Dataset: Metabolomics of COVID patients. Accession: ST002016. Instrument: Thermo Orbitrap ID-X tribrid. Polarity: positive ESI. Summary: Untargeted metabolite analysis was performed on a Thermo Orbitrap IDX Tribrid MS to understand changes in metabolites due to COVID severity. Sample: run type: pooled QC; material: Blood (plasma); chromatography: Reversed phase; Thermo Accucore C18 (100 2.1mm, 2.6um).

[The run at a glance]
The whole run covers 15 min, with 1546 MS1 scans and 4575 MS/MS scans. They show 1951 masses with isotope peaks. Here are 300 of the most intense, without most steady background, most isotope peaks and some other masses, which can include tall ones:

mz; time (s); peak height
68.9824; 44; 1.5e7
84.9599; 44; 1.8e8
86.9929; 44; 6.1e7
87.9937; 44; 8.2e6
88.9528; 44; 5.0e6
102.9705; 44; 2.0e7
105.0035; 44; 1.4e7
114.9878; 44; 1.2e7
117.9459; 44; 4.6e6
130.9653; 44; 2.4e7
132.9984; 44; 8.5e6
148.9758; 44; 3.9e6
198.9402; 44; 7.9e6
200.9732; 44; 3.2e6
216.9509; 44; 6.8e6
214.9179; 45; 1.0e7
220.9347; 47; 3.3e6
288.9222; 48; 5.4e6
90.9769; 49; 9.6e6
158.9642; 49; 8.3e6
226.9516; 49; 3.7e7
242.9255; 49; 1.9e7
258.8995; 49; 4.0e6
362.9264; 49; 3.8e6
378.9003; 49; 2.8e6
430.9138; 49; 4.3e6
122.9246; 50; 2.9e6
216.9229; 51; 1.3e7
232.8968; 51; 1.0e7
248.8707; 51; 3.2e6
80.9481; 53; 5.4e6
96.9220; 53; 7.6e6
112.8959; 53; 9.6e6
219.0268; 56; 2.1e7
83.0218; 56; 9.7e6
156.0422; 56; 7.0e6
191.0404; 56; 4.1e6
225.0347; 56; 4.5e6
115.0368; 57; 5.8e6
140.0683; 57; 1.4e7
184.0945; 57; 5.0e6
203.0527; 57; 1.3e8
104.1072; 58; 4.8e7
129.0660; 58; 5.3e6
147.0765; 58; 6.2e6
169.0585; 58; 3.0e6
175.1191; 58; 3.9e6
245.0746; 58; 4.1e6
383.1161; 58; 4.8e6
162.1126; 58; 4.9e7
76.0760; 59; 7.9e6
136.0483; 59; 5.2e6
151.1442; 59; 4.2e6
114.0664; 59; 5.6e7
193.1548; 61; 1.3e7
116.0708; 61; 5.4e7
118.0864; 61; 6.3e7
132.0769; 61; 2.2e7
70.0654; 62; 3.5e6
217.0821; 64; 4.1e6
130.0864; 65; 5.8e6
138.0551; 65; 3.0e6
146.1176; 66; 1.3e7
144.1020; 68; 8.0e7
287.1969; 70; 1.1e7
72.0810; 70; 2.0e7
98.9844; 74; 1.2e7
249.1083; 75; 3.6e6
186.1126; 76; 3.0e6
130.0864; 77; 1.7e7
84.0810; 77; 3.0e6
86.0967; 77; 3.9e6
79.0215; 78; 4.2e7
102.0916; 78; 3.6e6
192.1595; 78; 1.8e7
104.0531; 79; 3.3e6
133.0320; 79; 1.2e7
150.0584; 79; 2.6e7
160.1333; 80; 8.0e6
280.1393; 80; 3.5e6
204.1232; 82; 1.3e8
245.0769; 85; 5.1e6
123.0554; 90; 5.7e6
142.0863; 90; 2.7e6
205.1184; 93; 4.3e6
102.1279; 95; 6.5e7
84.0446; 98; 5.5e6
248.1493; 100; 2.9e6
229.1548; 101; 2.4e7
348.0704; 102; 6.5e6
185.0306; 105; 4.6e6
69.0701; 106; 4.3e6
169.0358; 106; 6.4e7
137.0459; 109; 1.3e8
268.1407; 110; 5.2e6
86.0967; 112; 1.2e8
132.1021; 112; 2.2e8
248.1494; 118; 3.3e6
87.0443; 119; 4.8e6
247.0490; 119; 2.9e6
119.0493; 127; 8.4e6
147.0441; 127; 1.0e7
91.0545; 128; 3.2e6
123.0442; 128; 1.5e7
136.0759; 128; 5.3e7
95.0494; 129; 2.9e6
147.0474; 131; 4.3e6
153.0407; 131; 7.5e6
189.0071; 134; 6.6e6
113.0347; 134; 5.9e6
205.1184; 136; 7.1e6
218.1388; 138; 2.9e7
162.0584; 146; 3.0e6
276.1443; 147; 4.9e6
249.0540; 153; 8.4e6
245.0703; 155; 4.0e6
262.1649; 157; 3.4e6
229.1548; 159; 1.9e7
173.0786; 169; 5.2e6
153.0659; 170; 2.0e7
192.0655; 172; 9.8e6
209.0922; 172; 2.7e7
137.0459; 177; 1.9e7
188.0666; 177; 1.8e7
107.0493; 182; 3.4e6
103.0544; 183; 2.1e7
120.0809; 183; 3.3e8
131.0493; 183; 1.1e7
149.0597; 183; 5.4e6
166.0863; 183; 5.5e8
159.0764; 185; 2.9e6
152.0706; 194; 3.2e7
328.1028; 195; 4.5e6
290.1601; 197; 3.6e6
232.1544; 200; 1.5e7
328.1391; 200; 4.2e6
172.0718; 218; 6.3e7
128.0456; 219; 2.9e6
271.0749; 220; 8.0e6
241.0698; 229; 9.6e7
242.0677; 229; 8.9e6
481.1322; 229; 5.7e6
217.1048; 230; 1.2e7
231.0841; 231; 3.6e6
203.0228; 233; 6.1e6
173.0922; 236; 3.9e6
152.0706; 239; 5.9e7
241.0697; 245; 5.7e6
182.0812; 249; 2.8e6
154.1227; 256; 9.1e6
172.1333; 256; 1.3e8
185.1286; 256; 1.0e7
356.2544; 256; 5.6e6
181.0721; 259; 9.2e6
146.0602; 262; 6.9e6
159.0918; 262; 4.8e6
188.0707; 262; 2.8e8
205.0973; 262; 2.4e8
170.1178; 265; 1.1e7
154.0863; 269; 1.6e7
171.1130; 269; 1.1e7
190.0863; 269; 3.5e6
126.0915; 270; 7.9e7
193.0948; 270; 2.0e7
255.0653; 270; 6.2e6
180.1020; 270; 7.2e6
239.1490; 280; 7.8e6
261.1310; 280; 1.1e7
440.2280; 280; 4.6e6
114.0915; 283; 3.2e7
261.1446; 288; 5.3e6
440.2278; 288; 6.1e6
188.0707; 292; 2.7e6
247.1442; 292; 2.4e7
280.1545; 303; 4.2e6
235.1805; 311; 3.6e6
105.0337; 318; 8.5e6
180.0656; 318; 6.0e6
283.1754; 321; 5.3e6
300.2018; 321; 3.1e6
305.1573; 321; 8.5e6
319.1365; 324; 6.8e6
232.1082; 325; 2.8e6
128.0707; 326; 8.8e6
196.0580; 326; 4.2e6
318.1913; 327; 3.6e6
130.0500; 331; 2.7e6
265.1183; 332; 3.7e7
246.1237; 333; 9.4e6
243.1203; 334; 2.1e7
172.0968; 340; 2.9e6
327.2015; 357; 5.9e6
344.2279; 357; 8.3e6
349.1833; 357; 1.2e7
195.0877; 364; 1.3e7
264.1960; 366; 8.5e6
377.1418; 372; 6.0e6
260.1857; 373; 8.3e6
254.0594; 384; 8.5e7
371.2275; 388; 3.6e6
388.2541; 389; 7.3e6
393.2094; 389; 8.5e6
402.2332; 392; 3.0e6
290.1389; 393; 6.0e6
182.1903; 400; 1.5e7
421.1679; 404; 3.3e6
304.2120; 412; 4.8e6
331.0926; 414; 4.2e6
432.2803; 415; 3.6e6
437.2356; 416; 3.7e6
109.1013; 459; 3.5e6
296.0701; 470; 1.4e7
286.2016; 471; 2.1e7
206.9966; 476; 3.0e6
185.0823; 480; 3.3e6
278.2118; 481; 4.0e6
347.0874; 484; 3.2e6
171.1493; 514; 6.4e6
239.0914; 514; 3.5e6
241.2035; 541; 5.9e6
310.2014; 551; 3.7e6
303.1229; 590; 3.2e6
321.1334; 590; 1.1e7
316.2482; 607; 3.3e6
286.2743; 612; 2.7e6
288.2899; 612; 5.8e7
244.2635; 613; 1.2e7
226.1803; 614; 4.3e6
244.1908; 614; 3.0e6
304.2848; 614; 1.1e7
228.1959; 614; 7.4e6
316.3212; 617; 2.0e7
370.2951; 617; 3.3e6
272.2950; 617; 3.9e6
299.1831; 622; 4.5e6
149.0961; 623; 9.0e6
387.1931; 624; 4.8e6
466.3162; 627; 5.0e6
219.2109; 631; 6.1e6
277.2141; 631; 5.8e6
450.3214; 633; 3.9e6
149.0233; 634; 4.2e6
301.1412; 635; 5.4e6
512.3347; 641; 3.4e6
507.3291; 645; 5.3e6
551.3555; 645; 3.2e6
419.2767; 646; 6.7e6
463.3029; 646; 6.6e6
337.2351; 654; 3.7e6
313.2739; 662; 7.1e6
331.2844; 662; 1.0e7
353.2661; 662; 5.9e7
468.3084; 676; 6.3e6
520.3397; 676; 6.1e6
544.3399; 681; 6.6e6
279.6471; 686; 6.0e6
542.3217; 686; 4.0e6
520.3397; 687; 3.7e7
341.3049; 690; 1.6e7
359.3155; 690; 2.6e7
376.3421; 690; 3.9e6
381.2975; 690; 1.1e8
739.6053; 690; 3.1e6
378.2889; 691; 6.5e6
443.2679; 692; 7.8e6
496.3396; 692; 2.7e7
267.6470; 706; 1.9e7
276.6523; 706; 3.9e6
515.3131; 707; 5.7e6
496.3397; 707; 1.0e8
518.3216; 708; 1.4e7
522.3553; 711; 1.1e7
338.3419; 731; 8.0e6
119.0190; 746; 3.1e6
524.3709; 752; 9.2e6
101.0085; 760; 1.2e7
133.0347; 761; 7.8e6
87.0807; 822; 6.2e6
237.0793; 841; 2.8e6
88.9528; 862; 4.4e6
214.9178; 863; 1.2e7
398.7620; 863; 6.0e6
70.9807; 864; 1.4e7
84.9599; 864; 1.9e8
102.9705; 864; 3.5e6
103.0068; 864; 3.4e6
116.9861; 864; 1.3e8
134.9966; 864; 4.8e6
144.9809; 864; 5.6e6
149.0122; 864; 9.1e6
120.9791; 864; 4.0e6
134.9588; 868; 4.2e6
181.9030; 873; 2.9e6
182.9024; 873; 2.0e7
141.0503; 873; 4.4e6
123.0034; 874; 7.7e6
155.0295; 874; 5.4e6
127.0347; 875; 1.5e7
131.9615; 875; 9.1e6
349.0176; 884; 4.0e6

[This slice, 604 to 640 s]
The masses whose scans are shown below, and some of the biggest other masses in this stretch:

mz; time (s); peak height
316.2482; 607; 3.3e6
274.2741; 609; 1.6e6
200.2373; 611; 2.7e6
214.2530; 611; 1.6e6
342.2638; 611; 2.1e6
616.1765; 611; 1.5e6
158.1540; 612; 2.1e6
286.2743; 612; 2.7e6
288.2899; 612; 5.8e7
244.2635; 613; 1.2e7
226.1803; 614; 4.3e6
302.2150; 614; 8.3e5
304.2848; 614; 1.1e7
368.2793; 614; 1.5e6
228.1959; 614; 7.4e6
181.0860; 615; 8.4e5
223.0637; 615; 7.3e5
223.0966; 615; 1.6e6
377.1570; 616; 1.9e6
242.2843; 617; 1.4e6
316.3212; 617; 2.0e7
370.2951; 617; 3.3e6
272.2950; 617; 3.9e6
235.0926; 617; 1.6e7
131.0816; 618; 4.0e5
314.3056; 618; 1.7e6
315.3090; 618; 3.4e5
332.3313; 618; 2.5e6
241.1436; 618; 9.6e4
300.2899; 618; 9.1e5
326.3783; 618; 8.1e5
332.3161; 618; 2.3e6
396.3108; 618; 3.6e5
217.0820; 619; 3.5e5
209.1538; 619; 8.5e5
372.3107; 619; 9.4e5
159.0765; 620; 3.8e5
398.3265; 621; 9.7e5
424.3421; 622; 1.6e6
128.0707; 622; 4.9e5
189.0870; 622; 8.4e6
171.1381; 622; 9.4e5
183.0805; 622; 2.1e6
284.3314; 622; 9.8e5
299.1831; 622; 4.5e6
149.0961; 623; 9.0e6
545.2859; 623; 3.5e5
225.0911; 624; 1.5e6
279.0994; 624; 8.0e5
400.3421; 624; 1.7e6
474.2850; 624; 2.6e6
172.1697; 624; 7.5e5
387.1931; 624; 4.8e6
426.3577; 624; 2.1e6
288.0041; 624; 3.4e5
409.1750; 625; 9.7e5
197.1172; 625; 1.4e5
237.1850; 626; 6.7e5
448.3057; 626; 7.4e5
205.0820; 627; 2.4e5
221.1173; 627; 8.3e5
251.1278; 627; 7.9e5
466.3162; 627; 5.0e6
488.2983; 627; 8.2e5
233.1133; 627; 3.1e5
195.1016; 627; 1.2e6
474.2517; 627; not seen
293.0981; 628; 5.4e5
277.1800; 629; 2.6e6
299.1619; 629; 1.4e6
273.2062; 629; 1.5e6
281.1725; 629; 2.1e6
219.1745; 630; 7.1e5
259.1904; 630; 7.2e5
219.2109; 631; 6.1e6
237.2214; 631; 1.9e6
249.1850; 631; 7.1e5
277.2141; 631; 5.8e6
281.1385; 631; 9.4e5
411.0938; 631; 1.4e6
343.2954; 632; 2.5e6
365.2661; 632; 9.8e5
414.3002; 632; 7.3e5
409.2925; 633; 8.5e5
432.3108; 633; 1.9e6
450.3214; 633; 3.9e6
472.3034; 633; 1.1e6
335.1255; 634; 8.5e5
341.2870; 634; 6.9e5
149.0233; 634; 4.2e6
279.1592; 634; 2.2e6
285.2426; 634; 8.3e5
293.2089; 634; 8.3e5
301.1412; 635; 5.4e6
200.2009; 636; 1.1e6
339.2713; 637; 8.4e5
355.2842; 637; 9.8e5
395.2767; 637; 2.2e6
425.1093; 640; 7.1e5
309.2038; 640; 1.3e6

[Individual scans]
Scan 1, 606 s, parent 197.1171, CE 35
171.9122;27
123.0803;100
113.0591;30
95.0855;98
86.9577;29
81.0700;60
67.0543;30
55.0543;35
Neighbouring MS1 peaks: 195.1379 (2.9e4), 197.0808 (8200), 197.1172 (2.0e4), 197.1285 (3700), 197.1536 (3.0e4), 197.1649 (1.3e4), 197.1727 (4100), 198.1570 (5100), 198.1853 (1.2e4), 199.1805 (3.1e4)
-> Composition C11H17O3+; not identified further.
Peak formulas, by exact mass:
55.0543: C4H7+
67.0543: C5H7+
81.0700: C6H9+
95.0855: C7H11+
113.0591: C6H9O2+ (loss of C5H8O)
123.0803: C8H11O+ (loss of C3H6O2)

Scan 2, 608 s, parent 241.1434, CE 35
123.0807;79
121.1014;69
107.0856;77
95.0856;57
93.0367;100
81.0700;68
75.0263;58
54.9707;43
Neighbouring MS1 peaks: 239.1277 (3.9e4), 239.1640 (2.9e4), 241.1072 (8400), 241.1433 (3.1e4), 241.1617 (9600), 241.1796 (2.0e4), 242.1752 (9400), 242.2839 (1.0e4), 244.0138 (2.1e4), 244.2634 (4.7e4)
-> Tentative composition C13H21O4+. This spectrum alone may not be enough to confirm it. The spectrum may be mixed.
Chance of each structure for C13H20O4 [M+H]+:
10% hydroxymethyl 2-(3-oxo-2-pent-2-enylcyclopentyl)acetate, CCC=CCC1C(=O)CCC1CC(=O)OCO
90% not listed
Peak formulas, by exact mass:
81.0700: C6H9+
95.0856: C7H11+
107.0856: C8H11+
121.1014: C9H13+
123.0807: C8H11O+

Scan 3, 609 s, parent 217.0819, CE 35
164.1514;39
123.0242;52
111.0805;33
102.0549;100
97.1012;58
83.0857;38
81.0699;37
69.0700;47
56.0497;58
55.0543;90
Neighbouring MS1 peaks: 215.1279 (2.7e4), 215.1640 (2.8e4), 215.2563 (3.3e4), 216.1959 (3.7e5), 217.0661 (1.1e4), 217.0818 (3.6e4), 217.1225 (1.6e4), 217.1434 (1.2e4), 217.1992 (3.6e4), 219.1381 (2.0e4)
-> Tentative composition C8H13N2O5+. A better scan would help confirm this. The spectrum may be mixed.
Peak formulas, by exact mass:
55.0543: C4H7+
56.0497: C3H6N+
69.0700: C5H9+
81.0699: C6H9+
83.0857: C6H11+
97.1012: C7H13+
102.0549: C4H8NO2+
111.0805: C7H11O+

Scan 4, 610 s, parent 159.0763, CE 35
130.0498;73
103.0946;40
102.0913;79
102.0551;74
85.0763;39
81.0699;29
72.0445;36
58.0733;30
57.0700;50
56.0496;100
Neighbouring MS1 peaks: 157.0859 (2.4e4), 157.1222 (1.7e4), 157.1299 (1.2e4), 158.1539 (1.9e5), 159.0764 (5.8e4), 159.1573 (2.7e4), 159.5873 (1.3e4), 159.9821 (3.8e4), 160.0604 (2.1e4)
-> Composition C6H11N2O3+; not identified further. Likely class: Carboxylic acids and derivatives.
Chance of each structure for C6H10N2O3 [M+H]+:
6% 3-oxo-1,4-diazepane-5-carboxylic acid, O=C1CNCCC(C(=O)O)N1
5% 1-(2-aminoacetyl)azetidine-2-carboxylic acid, NCC(=O)N1CCC1C(=O)O
5% 2-(2-oxopiperazin-1-yl)acetic acid, O=C(O)CN1CCNCC1=O
3% 7-oxo-1,3-diazepane-4-carboxylic acid, O=C1CCC(C(=O)O)NCN1
81% not listed
Peak formulas, by exact mass:
56.0496: C3H6N+
57.0700: C4H9+
72.0445: C3H6NO+ (loss of C3H5NO2)
85.0763: C4H9N2+ (loss of C2H2O3)
102.0551: C4H8NO2+ (loss of C2H3NO)
130.0498: C5H8NO3+ (loss of CH3N)

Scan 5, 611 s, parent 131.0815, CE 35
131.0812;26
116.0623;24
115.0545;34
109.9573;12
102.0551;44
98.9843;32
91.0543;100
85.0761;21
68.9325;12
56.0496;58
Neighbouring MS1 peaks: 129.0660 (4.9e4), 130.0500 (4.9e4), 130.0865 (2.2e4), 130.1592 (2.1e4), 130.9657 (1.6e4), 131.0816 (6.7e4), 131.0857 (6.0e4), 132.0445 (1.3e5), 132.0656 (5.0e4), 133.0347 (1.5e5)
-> Ion C5H11N2O2+, likely [M+H]+ of C5H10N2O2; structure open. Much of the strong signal is not assigned to this ion. The spectrum may be mixed.

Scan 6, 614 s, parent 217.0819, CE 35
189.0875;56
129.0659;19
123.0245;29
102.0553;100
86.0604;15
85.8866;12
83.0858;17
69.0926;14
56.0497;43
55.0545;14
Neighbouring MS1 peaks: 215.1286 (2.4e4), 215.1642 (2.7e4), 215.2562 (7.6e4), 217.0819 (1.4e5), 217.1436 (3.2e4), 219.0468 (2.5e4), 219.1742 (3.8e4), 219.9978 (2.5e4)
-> Tentative composition C8H13N2O5+. Likely class: Carboxylic acids and derivatives.
Chance of each structure:
13% Ethylenediaminetriacetic acid, O=C(O)CNCCN(CC(=O)O)CC(=O)O as [M+H-H2O]+
3% NCCC1NC(=O)COC(=O)COC1=O as [M+H]+ (in silico)
84% not listed
Peak formulas, by exact mass:
55.0545: C4H7+
56.0497: C3H6N+
83.0858: C6H11+
86.0604: C4H8NO+
102.0553: C4H8NO2+
129.0659: C5H9N2O2+ (loss of C3H4O3)
189.0875: C7H13N2O4+ (loss of CO)

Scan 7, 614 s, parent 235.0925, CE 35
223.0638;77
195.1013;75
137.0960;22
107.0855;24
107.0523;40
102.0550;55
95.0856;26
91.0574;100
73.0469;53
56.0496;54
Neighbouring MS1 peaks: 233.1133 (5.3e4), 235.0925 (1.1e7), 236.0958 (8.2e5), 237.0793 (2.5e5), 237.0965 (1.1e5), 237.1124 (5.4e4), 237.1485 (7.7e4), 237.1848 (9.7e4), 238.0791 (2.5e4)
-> Tentative composition C8H15N2O6+. Much of the strong signal is not assigned to this ion.

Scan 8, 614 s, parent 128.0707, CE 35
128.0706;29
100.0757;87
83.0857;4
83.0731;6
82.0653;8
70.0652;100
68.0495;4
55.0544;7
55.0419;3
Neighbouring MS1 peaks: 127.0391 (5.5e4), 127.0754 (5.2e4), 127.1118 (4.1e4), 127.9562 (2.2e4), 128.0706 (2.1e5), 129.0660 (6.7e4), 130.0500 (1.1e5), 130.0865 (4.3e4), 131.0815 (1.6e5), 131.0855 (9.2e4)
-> Composition C6H10NO2+; not identified further.
Chance of each structure for C6H9NO2 [M+H]+:
21% 5,6,7,7a-tetrahydro-3H-pyrrolo[1,2-c][1,3]oxazol-1-one, O=C1OCN2CCCC12
79% not listed
Peak formulas, by exact mass:
55.0544: C4H7+ (loss of C2H3NO2)
70.0652: C4H8N+ (loss of C2H2O2)
82.0653: C5H8N+ (loss of CH2O2)
100.0757: C5H10NO+ (loss of CO)
128.0706: precursor

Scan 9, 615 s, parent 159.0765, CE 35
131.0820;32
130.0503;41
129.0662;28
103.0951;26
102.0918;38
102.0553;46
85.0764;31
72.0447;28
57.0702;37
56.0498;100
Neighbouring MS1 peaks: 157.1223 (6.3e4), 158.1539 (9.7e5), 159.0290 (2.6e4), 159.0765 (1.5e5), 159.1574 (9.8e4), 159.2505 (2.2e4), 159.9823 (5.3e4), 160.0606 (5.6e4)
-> Composition C6H11N2O3+; not identified further.
Chance of each structure for C6H10N2O3 [M+H]+:
6% 3-oxo-1,4-diazepane-5-carboxylic acid, O=C1CNCCC(C(=O)O)N1
5% 1-(2-aminoacetyl)azetidine-2-carboxylic acid, NCC(=O)N1CCC1C(=O)O
5% 2-(2-oxopiperazin-1-yl)acetic acid, O=C(O)CN1CCNCC1=O
3% 7-oxo-1,3-diazepane-4-carboxylic acid, O=C1CCC(C(=O)O)NCN1
81% not listed
Peak formulas, by exact mass:
56.0498: C3H6N+
57.0702: C4H9+
72.0447: C3H6NO+ (loss of C3H5NO2)
85.0764: C4H9N2+ (loss of C2H2O3)
102.0553: C4H8NO2+ (loss of C2H3NO)
129.0662: C5H9N2O2+ (loss of CH2O)
130.0503: C5H8NO3+ (loss of CH3N)
131.0820: C5H11N2O2+ (loss of CO)

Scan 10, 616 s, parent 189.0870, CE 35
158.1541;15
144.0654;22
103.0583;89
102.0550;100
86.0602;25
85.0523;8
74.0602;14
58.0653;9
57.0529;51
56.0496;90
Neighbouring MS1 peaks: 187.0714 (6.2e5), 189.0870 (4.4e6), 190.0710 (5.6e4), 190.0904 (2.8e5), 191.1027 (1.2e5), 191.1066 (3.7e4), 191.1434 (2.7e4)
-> Composition C7H13N2O4+; not identified further.
Peak formulas, by exact mass:
56.0496: C3H6N+
58.0653: C3H8N+
74.0602: C3H8NO+
86.0602: C4H8NO+
102.0550: C4H8NO2+ (loss of C3H5NO2)
144.0654: C6H10NO3+ (loss of CH3NO)

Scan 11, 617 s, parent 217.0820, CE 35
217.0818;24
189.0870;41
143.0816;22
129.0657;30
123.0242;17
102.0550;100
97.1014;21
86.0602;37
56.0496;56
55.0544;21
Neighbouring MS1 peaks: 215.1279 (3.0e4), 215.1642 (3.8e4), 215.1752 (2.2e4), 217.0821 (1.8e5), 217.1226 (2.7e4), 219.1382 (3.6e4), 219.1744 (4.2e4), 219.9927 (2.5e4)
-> Tentative composition C8H13N2O5+.
Chance of each structure:
28% Ethylenediaminetriacetic acid, O=C(O)CNCCN(CC(=O)O)CC(=O)O as [M+H-H2O]+
5% 2-[4-(carboxymethyl)-3-oxopiperazin-1-yl]acetic acid, O=C(O)CN1CCN(CC(=O)O)C(=O)C1 as [M+H]+
67% not listed
Peak formulas, by exact mass:
55.0544: C4H7+
56.0496: C3H6N+
86.0602: C4H8NO+
97.1014: C7H13+
102.0550: C4H8NO2+
129.0657: C5H9N2O2+ (loss of C3H4O3)
143.0816: C6H11N2O2+ (loss of C2H2O3)
189.0870: C7H13N2O4+ (loss of CO)
217.0818: precursor

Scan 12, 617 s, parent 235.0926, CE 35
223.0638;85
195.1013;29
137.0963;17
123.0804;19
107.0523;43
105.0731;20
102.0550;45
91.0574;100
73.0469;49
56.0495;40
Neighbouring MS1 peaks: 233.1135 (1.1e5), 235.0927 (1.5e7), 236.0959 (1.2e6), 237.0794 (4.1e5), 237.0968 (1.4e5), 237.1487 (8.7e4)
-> Likely metal adduct ion.

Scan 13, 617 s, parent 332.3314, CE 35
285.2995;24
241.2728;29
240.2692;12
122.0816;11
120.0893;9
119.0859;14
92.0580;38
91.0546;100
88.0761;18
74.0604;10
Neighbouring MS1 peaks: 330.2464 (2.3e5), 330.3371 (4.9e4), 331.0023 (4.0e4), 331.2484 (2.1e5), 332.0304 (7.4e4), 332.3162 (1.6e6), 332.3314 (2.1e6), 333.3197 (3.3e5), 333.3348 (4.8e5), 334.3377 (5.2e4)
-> [M]+ of C23H42N; probably Benzyl-dimethyl-tetradecylammonium, CCCCCCCCCCCCCC[N+](C)(C)Cc1ccccc1 or a near isomer. Much of the strong signal is not assigned to this ion.

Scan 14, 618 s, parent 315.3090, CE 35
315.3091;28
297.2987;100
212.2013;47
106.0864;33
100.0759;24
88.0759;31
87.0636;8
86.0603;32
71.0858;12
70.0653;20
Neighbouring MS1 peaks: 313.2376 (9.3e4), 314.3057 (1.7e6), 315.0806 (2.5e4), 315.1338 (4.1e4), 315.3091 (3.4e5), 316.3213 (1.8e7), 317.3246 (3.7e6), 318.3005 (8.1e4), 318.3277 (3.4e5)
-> Neutral losses: H2O to 297.2987. Low-mass fragments fit 106.0864 C4H12NO2+, 100.0759 C5H10NO+, 88.0759 C4H10NO+, 86.0603 C4H8NO+, 71.0858 C5H11+, 70.0653 C4H8N+. Often a marker: 70.0653 (proline immonium); isomers are possible. No formula scored well. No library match.

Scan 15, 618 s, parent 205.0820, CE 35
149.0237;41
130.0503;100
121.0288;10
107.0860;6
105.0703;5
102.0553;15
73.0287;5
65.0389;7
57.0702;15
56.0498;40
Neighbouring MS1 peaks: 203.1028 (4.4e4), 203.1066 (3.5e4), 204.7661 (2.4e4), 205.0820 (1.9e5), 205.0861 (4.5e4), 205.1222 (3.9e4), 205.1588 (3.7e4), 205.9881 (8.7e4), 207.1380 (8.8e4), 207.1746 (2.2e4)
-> Ion C7H13N2O5+, likely [M+H]+ of C7H12N2O5; structure open. Likely class: Carboxylic acids and derivatives.
Chance of each structure for C7H12N2O5 [M+H]+:
18% O=CN(CCNCC(=O)O)CC(=O)O (in silico)
4% glycyl-glutamate, NCC(=O)NC(CCC(=O)O)C(=O)O
78% not listed
Peak formulas, by exact mass:
56.0498: C3H6N+
57.0702: C4H9+
65.0389: C5H5+
73.0287: C3H5O2+
102.0553: C4H8NO2+
130.0503: C5H8NO3+ (loss of C2H5NO2)

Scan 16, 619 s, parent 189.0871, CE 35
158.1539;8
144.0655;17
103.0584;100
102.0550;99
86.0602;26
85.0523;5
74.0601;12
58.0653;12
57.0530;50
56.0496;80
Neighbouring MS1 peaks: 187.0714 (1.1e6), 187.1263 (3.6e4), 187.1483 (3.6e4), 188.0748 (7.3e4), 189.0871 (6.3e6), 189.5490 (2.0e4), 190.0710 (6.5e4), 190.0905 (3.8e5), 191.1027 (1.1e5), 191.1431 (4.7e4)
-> Composition C7H13N2O4+; not identified further.
Peak formulas, by exact mass:
56.0496: C3H6N+
58.0653: C3H8N+
74.0601: C3H8NO+
86.0602: C4H8NO+
102.0550: C4H8NO2+ (loss of C3H5NO2)
144.0655: C6H10NO3+ (loss of CH3NO)

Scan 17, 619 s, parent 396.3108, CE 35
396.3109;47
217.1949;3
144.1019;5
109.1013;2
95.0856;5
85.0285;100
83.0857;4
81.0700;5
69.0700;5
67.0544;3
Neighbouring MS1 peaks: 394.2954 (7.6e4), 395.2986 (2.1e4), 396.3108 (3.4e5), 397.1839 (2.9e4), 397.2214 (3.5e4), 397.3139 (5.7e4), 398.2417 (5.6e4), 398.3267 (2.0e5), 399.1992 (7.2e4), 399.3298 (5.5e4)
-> Level 3: CAR 16:2 | C23H41NO4 | [M+H]+.
Peak formulas, by exact mass:
69.0700: C5H9+
81.0700: C6H9+
85.0285: C4H5O2+
95.0856: C7H11+
144.1019: C7H14NO2+
396.3109: precursor

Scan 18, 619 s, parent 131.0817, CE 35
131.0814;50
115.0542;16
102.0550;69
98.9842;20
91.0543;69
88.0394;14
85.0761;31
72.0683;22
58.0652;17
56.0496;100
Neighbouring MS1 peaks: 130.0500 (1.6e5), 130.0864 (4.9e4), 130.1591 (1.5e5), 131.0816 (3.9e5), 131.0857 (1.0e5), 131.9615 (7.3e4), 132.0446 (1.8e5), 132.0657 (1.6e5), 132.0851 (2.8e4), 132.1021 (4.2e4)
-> Ion C5H11N2O2+, likely [M+H]+ of C5H10N2O2; structure open. Likely class: Carboxylic acids and derivatives.
Chance of each structure for C5H10N2O2 [M+H]+:
33% 2-imidazolidin-1-ylacetic acid, O=C(O)CN1CCNC1
7% piperazine-2-carboxylic acid, O=C(O)C1CNCCN1
60% not listed
Peak formulas, by exact mass:
56.0496: C3H6N+ (loss of C2H5NO2)
58.0652: C3H8N+ (loss of C2H3NO2)
85.0761: C4H9N2+ (loss of CH2O2)
88.0394: C3H6NO2+ (loss of C2H5N)
102.0550: C4H8NO2+ (loss of CH3N)
131.0814: precursor

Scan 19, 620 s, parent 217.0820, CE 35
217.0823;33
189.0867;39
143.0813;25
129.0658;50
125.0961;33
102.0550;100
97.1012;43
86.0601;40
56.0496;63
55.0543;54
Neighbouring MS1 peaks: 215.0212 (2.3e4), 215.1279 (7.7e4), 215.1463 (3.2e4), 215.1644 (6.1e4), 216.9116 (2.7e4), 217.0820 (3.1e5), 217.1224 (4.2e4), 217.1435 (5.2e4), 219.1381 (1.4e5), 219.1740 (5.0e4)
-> Tentative composition C8H13N2O5+. Likely class: Carboxylic acids and derivatives.
Chance of each structure:
28% Ethylenediaminetriacetic acid, O=C(O)CNCCN(CC(=O)O)CC(=O)O as [M+H-H2O]+
5% 2-[4-(carboxymethyl)-3-oxopiperazin-1-yl]acetic acid, O=C(O)CN1CCN(CC(=O)O)C(=O)C1 as [M+H]+
67% not listed
Peak formulas, by exact mass:
55.0543: C4H7+
56.0496: C3H6N+
86.0601: C4H8NO+
97.1012: C7H13+
102.0550: C4H8NO2+
129.0658: C5H9N2O2+ (loss of C3H4O3)
143.0813: C6H11N2O2+ (loss of C2H2O3)
189.0867: C7H13N2O4+ (loss of CO)
217.0823: precursor

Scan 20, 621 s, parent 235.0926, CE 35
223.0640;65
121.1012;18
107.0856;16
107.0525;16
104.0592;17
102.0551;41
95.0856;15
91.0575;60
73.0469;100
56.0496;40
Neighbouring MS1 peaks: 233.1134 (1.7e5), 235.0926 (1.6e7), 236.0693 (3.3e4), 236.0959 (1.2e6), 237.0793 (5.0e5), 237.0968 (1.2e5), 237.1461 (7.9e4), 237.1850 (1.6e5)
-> Tentative composition C8H15N2O6+. Much of the strong signal is not assigned to this ion.

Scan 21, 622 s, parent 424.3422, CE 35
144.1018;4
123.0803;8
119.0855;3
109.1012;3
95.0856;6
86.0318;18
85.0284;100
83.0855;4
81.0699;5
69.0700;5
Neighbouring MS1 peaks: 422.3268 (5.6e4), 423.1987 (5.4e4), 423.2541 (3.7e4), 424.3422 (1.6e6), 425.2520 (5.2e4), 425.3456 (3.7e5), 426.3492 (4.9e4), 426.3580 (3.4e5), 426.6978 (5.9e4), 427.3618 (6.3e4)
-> Composition C25H46NO4+; not identified further. Likely class: Fatty Acyls.
Peak formulas, by exact mass:
69.0700: C5H9+
81.0699: C6H9+
85.0284: C4H5O2+
95.0856: C7H11+
123.0803: C8H11O+

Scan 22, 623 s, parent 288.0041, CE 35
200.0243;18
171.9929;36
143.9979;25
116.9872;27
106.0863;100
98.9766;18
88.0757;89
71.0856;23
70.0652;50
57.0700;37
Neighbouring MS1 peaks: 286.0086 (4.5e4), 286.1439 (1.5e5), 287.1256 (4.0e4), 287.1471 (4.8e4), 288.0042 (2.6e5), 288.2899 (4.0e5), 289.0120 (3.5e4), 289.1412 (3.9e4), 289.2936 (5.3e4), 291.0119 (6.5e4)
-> Low-mass fragments fit 71.0856 C5H11+, 70.0652 C4H8N+, 57.0700 C4H9+. Often a marker: 70.0652 (proline immonium); isomers are possible. Tentative formulas, best first: C8H12KNO6P+, score 0.08. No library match. The spectrum may be mixed.

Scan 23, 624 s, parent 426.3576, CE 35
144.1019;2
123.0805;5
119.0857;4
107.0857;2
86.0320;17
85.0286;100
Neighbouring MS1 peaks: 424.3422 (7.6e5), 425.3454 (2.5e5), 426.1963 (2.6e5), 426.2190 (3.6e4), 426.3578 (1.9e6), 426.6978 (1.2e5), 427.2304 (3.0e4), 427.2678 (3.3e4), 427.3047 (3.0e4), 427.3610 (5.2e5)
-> Composition C25H48NO4+; not identified further. Likely class: Fatty Acyls.
Peak formulas, by exact mass:
85.0286: C4H5O2+
119.0857: C9H11+
123.0805: C8H11O+

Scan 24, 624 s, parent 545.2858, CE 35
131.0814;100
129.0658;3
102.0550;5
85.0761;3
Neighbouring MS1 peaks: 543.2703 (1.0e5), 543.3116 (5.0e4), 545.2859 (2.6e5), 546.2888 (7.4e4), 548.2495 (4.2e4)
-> Tentative formulas, best first: C29H41N2O8+, score 0.80. If C29H41N2O8+: assigned product ions: 131.0814 C5H11N2O2+, 102.0550 C4H8NO2+. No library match.

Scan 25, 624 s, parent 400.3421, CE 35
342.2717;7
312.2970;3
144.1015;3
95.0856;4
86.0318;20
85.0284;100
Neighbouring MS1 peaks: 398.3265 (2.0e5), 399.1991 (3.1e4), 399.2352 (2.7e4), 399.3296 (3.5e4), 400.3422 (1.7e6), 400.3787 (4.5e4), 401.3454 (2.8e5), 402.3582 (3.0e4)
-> Lipid: CAR 16:0 (C23H45NO4, [M+H]+). The spectrum gives chain length, not branching or attachment site.
Peak formulas, by exact mass:
85.0284: C4H5O2+

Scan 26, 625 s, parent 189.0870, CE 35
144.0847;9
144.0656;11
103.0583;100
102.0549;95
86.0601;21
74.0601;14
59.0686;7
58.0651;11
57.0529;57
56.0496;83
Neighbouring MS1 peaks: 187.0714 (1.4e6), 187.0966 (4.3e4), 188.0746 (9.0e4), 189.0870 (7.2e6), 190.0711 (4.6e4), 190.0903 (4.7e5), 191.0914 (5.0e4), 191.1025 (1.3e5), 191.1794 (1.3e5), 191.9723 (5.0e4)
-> Composition C7H13N2O4+; not identified further.
Peak formulas, by exact mass:
56.0496: C3H6N+
58.0651: C3H8N+
74.0601: C3H8NO+
86.0601: C4H8NO+
102.0549: C4H8NO2+ (loss of C3H5NO2)
144.0656: C6H10NO3+ (loss of CH3NO)

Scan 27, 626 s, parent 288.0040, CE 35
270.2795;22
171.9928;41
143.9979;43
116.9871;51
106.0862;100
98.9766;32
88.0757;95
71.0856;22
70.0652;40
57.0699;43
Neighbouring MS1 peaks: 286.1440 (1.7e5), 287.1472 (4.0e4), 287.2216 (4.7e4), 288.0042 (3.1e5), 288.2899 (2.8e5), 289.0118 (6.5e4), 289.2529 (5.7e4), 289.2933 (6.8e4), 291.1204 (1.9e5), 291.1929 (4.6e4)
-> Low-mass fragments fit 71.0856 C5H11+, 70.0652 C4H8N+, 57.0699 C4H9+. Often a marker: 70.0652 (proline immonium); isomers are possible. Tentative formulas, best first: C8H12KNO6P+, score 0.09. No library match.

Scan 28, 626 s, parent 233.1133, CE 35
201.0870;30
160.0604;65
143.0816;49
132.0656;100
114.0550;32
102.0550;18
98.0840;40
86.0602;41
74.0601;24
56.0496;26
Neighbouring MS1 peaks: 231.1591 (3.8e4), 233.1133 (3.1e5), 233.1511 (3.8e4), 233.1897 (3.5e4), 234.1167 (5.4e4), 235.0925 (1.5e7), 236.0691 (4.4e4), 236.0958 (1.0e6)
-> Tentative composition C9H17N2O5+.
Peak formulas, by exact mass:
56.0496: C3H6N+
74.0601: C3H8NO+
86.0602: C4H8NO+
102.0550: C4H8NO2+
114.0550: C5H8NO2+
132.0656: C5H10NO3+
143.0816: C6H11N2O2+ (loss of C3H6O3)
160.0604: C6H10NO4+ (loss of C3H7NO)
201.0870: C8H13N2O4+ (loss of CH4O)

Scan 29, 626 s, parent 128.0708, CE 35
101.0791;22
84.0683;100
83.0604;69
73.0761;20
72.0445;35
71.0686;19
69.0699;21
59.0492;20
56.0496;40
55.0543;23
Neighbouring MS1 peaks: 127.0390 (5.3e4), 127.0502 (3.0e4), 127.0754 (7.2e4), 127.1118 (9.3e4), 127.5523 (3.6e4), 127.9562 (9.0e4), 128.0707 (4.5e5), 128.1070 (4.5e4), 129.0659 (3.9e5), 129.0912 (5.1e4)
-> Ion C6H10NO2+, likely [M+H]+ of C6H9NO2; structure open. Much of the strong signal is not assigned to this ion.

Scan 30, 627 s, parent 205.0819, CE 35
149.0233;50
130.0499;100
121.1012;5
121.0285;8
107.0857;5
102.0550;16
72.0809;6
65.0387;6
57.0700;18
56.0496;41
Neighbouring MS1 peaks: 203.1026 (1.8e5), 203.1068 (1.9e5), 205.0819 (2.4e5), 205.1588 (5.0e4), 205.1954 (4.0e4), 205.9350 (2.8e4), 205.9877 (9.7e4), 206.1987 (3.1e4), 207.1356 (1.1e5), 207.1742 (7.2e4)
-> Ion C7H13N2O5+, likely [M+H]+ of C7H12N2O5; structure open. Likely class: Carboxylic acids and derivatives.
Chance of each structure for C7H12N2O5 [M+H]+:
18% O=CN(CCNCC(=O)O)CC(=O)O (in silico)
4% glycyl-glutamate, NCC(=O)NC(CCC(=O)O)C(=O)O
78% not listed
Peak formulas, by exact mass:
56.0496: C3H6N+
57.0700: C4H9+
65.0387: C5H5+
72.0809: C4H10N+
102.0550: C4H8NO2+
130.0499: C5H8NO3+ (loss of C2H5NO2)

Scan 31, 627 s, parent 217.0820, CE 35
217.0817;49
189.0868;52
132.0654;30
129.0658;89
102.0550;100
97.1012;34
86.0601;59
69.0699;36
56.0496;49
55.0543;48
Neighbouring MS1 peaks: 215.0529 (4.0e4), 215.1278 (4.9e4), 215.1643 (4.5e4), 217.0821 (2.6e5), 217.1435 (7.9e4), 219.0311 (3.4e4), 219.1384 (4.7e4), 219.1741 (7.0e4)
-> Tentative composition C8H13N2O5+.
Chance of each structure:
28% Ethylenediaminetriacetic acid, O=C(O)CNCCN(CC(=O)O)CC(=O)O as [M+H-H2O]+
5% 2-[4-(carboxymethyl)-3-oxopiperazin-1-yl]acetic acid, O=C(O)CN1CCN(CC(=O)O)C(=O)C1 as [M+H]+
67% not listed
Peak formulas, by exact mass:
55.0543: C4H7+
56.0496: C3H6N+
69.0699: C5H9+
86.0601: C4H8NO+
97.1012: C7H13+
102.0550: C4H8NO2+
129.0658: C5H9N2O2+ (loss of C3H4O3)
132.0654: C5H10NO3+ (loss of C3H3NO2)
189.0868: C7H13N2O4+ (loss of CO)
217.0817: precursor

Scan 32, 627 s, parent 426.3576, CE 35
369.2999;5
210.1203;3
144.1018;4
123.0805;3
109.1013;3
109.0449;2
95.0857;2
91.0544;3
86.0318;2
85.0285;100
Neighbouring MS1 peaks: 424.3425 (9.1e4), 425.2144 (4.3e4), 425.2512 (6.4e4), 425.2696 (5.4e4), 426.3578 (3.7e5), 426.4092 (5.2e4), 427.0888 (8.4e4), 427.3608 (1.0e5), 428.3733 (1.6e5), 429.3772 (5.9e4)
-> Composition C25H48NO4+; not identified further. Likely class: Fatty Acyls.
Peak formulas, by exact mass:
85.0285: C4H5O2+
369.2999: C22H41O4+ (loss of C3H7N)

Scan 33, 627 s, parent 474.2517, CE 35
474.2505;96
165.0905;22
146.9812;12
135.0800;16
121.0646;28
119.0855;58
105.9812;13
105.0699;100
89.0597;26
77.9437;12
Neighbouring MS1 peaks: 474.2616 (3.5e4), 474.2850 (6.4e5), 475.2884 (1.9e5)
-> Low-mass fragments fit 121.0646 C8H9O+, 119.0855 C9H11+, 105.0699 C8H9+, 89.0597 C4H9O2+. Often a marker: 89.0597 (polyethylene glycol unit); isomers are possible. No formula scored well. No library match.

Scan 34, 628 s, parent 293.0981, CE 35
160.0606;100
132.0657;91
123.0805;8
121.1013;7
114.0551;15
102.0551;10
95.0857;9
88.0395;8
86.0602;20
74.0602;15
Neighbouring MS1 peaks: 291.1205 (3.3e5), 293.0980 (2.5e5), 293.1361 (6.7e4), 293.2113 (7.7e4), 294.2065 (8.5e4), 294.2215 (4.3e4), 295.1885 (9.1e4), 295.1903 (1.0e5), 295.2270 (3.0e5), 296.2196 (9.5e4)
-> [M+H]+ of C10H16N2O8; best candidate, uncertain: EDTA, O=C(O)CN(CCN(CC(=O)O)CC(=O)O)CC(=O)O. Likely class: Carboxylic acids and derivatives.
Chance of each structure for C10H16N2O8 [M+H]+:
70% EDTA, O=C(O)CN(CCN(CC(=O)O)CC(=O)O)CC(=O)O
30% not listed
Peak formulas, by exact mass:
74.0602: C3H8NO+
86.0602: C4H8NO+
88.0395: C3H6NO2+
95.0857: C7H11+
102.0551: C4H8NO2+
114.0551: C5H8NO2+
121.1013: C9H13+
123.0805: C8H11O+
132.0657: C5H10NO3+
160.0606: C6H10NO4+

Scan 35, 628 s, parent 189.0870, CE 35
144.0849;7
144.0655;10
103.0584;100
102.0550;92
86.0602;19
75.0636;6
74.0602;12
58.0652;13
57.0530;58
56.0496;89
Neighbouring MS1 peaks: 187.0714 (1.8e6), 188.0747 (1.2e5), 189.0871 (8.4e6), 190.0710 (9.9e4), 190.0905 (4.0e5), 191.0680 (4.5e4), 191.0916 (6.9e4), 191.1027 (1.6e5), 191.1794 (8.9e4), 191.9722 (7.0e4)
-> Composition C7H13N2O4+; not identified further.
Peak formulas, by exact mass:
56.0496: C3H6N+
58.0652: C3H8N+
74.0602: C3H8NO+
86.0602: C4H8NO+
102.0550: C4H8NO2+ (loss of C3H5NO2)
144.0655: C6H10NO3+ (loss of CH3NO)

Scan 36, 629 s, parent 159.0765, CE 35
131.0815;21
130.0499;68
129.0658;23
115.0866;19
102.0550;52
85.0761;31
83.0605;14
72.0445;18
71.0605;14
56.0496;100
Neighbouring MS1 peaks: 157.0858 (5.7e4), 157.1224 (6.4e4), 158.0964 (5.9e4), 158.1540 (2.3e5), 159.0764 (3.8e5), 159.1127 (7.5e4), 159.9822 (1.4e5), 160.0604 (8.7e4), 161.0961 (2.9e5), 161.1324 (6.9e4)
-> Composition C6H11N2O3+; not identified further.
Peak formulas, by exact mass:
56.0496: C3H6N+
71.0605: C3H7N2+ (loss of C3H4O3)
72.0445: C3H6NO+ (loss of C3H5NO2)
83.0605: C4H7N2+ (loss of C2H4O3)
85.0761: C4H9N2+ (loss of C2H2O3)
102.0550: C4H8NO2+ (loss of C2H3NO)
115.0866: C5H11N2O+ (loss of CO2)
129.0658: C5H9N2O2+ (loss of CH2O)
130.0499: C5H8NO3+ (loss of CH3N)
131.0815: C5H11N2O2+ (loss of CO)

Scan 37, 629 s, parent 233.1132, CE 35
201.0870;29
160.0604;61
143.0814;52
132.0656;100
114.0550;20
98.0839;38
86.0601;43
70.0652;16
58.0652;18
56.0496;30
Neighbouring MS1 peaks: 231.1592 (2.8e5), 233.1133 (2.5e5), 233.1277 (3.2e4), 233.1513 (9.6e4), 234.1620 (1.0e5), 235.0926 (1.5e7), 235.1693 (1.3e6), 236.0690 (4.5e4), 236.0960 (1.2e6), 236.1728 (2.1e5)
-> Tentative composition C9H17N2O5+.
Peak formulas, by exact mass:
56.0496: C3H6N+
58.0652: C3H8N+
70.0652: C4H8N+
86.0601: C4H8NO+
114.0550: C5H8NO2+
132.0656: C5H10NO3+
143.0814: C6H11N2O2+ (loss of C3H6O3)
160.0604: C6H10NO4+ (loss of C3H7NO)
201.0870: C8H13N2O4+ (loss of CH4O)

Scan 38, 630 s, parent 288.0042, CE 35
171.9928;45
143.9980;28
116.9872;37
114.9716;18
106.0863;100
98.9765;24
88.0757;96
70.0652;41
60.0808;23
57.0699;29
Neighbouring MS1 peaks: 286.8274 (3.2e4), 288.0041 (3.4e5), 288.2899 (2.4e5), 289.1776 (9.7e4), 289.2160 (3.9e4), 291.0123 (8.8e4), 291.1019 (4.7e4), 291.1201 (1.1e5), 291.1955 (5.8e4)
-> Low-mass fragments fit 70.0652 C4H8N+, 60.0808 C3H10N+, 57.0699 C4H9+. Often a marker: 70.0652 (proline immonium); isomers are possible. No formula scored well. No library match.

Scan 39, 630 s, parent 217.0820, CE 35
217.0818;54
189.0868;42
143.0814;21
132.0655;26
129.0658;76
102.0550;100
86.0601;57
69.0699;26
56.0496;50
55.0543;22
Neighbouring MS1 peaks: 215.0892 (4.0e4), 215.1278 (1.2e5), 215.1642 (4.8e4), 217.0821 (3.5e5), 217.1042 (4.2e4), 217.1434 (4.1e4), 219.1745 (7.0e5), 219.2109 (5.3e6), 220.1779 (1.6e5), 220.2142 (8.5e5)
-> Tentative composition C8H13N2O5+.
Chance of each structure:
28% Ethylenediaminetriacetic acid, O=C(O)CNCCN(CC(=O)O)CC(=O)O as [M+H-H2O]+
5% 2-[4-(carboxymethyl)-3-oxopiperazin-1-yl]acetic acid, O=C(O)CN1CCN(CC(=O)O)C(=O)C1 as [M+H]+
67% not listed
Peak formulas, by exact mass:
55.0543: C4H7+
56.0496: C3H6N+
69.0699: C5H9+
86.0601: C4H8NO+
102.0550: C4H8NO2+
129.0658: C5H9N2O2+ (loss of C3H4O3)
132.0655: C5H10NO3+ (loss of C3H3NO2)
143.0814: C6H11N2O2+ (loss of C2H2O3)
189.0868: C7H13N2O4+ (loss of CO)
217.0818: precursor

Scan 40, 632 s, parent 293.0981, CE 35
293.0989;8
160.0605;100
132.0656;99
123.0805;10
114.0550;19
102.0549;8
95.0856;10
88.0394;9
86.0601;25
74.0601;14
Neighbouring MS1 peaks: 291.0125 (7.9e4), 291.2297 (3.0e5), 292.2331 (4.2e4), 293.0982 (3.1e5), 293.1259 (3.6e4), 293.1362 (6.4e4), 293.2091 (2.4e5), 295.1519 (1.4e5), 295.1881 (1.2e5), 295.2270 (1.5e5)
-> [M+H]+ of C10H16N2O8; best candidate, uncertain: EDTA, O=C(O)CN(CCN(CC(=O)O)CC(=O)O)CC(=O)O. Likely class: Carboxylic acids and derivatives. The spectrum may be mixed.
Chance of each structure for C10H16N2O8 [M+H]+:
69% EDTA, O=C(O)CN(CCN(CC(=O)O)CC(=O)O)CC(=O)O
31% not listed
Peak formulas, by exact mass:
74.0601: C3H8NO+
86.0601: C4H8NO+
88.0394: C3H6NO2+
95.0856: C7H11+
102.0549: C4H8NO2+
114.0550: C5H8NO2+
123.0805: C8H11O+
132.0656: C5H10NO3+
160.0605: C6H10NO4+
293.0989: precursor

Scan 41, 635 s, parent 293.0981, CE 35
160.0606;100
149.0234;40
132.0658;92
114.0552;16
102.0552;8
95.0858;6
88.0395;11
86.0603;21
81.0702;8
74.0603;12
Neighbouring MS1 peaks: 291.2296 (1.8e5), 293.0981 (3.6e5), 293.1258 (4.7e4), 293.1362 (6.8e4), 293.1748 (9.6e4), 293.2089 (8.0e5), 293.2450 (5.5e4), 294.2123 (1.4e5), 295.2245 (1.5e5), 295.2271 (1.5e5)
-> [M+H]+ of C10H16N2O8; best candidate, uncertain: EDTA, O=C(O)CN(CCN(CC(=O)O)CC(=O)O)CC(=O)O. Likely class: Carboxylic acids and derivatives. The spectrum may be mixed.
Chance of each structure for C10H16N2O8 [M+H]+:
69% EDTA, O=C(O)CN(CCN(CC(=O)O)CC(=O)O)CC(=O)O
31% not listed
Peak formulas, by exact mass:
74.0603: C3H8NO+
81.0702: C6H9+
86.0603: C4H8NO+
88.0395: C3H6NO2+
95.0858: C7H11+
102.0552: C4H8NO2+
114.0552: C5H8NO2+
132.0658: C5H10NO3+
149.0234: C8H5O3+
160.0606: C6H10NO4+

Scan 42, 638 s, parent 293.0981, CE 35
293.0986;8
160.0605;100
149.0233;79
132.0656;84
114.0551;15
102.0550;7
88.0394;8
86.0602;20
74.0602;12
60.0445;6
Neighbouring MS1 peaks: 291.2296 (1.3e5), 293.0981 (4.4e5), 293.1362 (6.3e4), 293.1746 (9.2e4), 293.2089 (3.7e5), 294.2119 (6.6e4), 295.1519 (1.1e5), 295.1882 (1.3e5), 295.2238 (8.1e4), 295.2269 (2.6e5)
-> [M+H]+ of C10H16N2O8; best candidate, uncertain: EDTA, O=C(O)CN(CCN(CC(=O)O)CC(=O)O)CC(=O)O. Likely class: Carboxylic acids and derivatives. The spectrum may be mixed.
Chance of each structure for C10H16N2O8 [M+H]+:
69% EDTA, O=C(O)CN(CCN(CC(=O)O)CC(=O)O)CC(=O)O
31% not listed
Peak formulas, by exact mass:
60.0445: C2H6NO+
74.0602: C3H8NO+
86.0602: C4H8NO+
88.0394: C3H6NO2+
102.0550: C4H8NO2+
114.0551: C5H8NO2+
132.0656: C5H10NO3+
149.0233: C8H5O3+
160.0605: C6H10NO4+
293.0986: precursor

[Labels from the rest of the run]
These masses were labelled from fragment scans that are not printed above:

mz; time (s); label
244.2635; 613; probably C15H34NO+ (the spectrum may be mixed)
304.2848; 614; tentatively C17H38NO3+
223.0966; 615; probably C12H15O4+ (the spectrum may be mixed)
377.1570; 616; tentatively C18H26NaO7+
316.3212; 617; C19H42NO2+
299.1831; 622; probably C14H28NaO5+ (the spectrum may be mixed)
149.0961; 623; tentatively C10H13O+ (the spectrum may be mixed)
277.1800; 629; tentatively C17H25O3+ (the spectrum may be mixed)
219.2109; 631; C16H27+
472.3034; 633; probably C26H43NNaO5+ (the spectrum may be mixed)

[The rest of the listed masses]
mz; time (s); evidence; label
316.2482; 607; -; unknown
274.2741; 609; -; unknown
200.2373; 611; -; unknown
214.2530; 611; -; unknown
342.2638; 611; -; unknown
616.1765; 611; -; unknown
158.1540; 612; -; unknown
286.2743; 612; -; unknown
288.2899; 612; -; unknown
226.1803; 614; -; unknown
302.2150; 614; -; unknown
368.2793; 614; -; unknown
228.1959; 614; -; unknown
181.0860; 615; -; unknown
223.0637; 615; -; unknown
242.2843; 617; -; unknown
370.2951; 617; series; probably an ethoxylated polymer, in a series 44.026 Da apart in neutral mass
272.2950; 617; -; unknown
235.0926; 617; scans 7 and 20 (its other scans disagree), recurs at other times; tentatively C8H15N2O6+ (the spectrum may be mixed) (perhaps background, or a peak's tail)
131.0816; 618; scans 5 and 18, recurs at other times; probably C5H10N2O2 [M+H]+ (the spectrum may be mixed) (perhaps background, or a peak's tail)
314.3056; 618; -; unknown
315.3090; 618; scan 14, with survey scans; probably an isotope peak of 314.3056
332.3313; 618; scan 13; likely Benzyl-dimethyl-tetradecylammonium or an isomer, C23H42N [M]+ (the spectrum may be mixed), usually a lab contaminant
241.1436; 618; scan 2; tentatively C13H21O4+ (the spectrum may be mixed)
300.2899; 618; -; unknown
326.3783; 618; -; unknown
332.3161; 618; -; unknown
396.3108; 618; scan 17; CAR 16:2, C23H41NO4 [M+H]+
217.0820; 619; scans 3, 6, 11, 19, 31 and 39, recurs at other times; tentatively C8H13N2O5+ (the spectrum may be mixed) (perhaps background, or a peak's tail)
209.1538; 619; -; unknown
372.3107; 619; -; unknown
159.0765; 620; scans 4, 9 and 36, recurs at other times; C6H11N2O3+ (perhaps background, or a peak's tail)
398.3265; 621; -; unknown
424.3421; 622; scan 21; C25H46NO4+
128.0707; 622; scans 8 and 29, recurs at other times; probably C6H9NO2 [M+H]+ (the spectrum may be mixed) (perhaps background, or a peak's tail)
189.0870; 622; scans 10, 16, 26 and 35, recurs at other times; C7H13N2O4+ (perhaps background, or a peak's tail)
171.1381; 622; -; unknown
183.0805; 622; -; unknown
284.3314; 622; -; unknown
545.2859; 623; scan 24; unknown
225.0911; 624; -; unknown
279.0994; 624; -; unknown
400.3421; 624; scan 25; CAR 16:0, C23H45NO4 [M+H]+
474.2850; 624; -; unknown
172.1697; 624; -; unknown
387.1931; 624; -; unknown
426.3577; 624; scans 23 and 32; C25H48NO4+
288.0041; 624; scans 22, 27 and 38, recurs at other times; unknown (perhaps background, or a peak's tail)
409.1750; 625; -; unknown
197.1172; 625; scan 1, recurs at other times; C11H17O3+ (perhaps background, or a peak's tail)
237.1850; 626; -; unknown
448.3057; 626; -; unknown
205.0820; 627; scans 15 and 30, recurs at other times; probably C7H12N2O5 [M+H]+ (perhaps background, or a peak's tail)
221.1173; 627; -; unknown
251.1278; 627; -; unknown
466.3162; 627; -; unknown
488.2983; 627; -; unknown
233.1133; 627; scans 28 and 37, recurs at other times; tentatively C9H17N2O5+ (perhaps background, or a peak's tail)
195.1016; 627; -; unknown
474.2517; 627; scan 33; unknown
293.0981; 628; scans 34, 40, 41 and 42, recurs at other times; tentatively EDTA, C10H16N2O8 [M+H]+, usually a lab contaminant (perhaps background, or a peak's tail)
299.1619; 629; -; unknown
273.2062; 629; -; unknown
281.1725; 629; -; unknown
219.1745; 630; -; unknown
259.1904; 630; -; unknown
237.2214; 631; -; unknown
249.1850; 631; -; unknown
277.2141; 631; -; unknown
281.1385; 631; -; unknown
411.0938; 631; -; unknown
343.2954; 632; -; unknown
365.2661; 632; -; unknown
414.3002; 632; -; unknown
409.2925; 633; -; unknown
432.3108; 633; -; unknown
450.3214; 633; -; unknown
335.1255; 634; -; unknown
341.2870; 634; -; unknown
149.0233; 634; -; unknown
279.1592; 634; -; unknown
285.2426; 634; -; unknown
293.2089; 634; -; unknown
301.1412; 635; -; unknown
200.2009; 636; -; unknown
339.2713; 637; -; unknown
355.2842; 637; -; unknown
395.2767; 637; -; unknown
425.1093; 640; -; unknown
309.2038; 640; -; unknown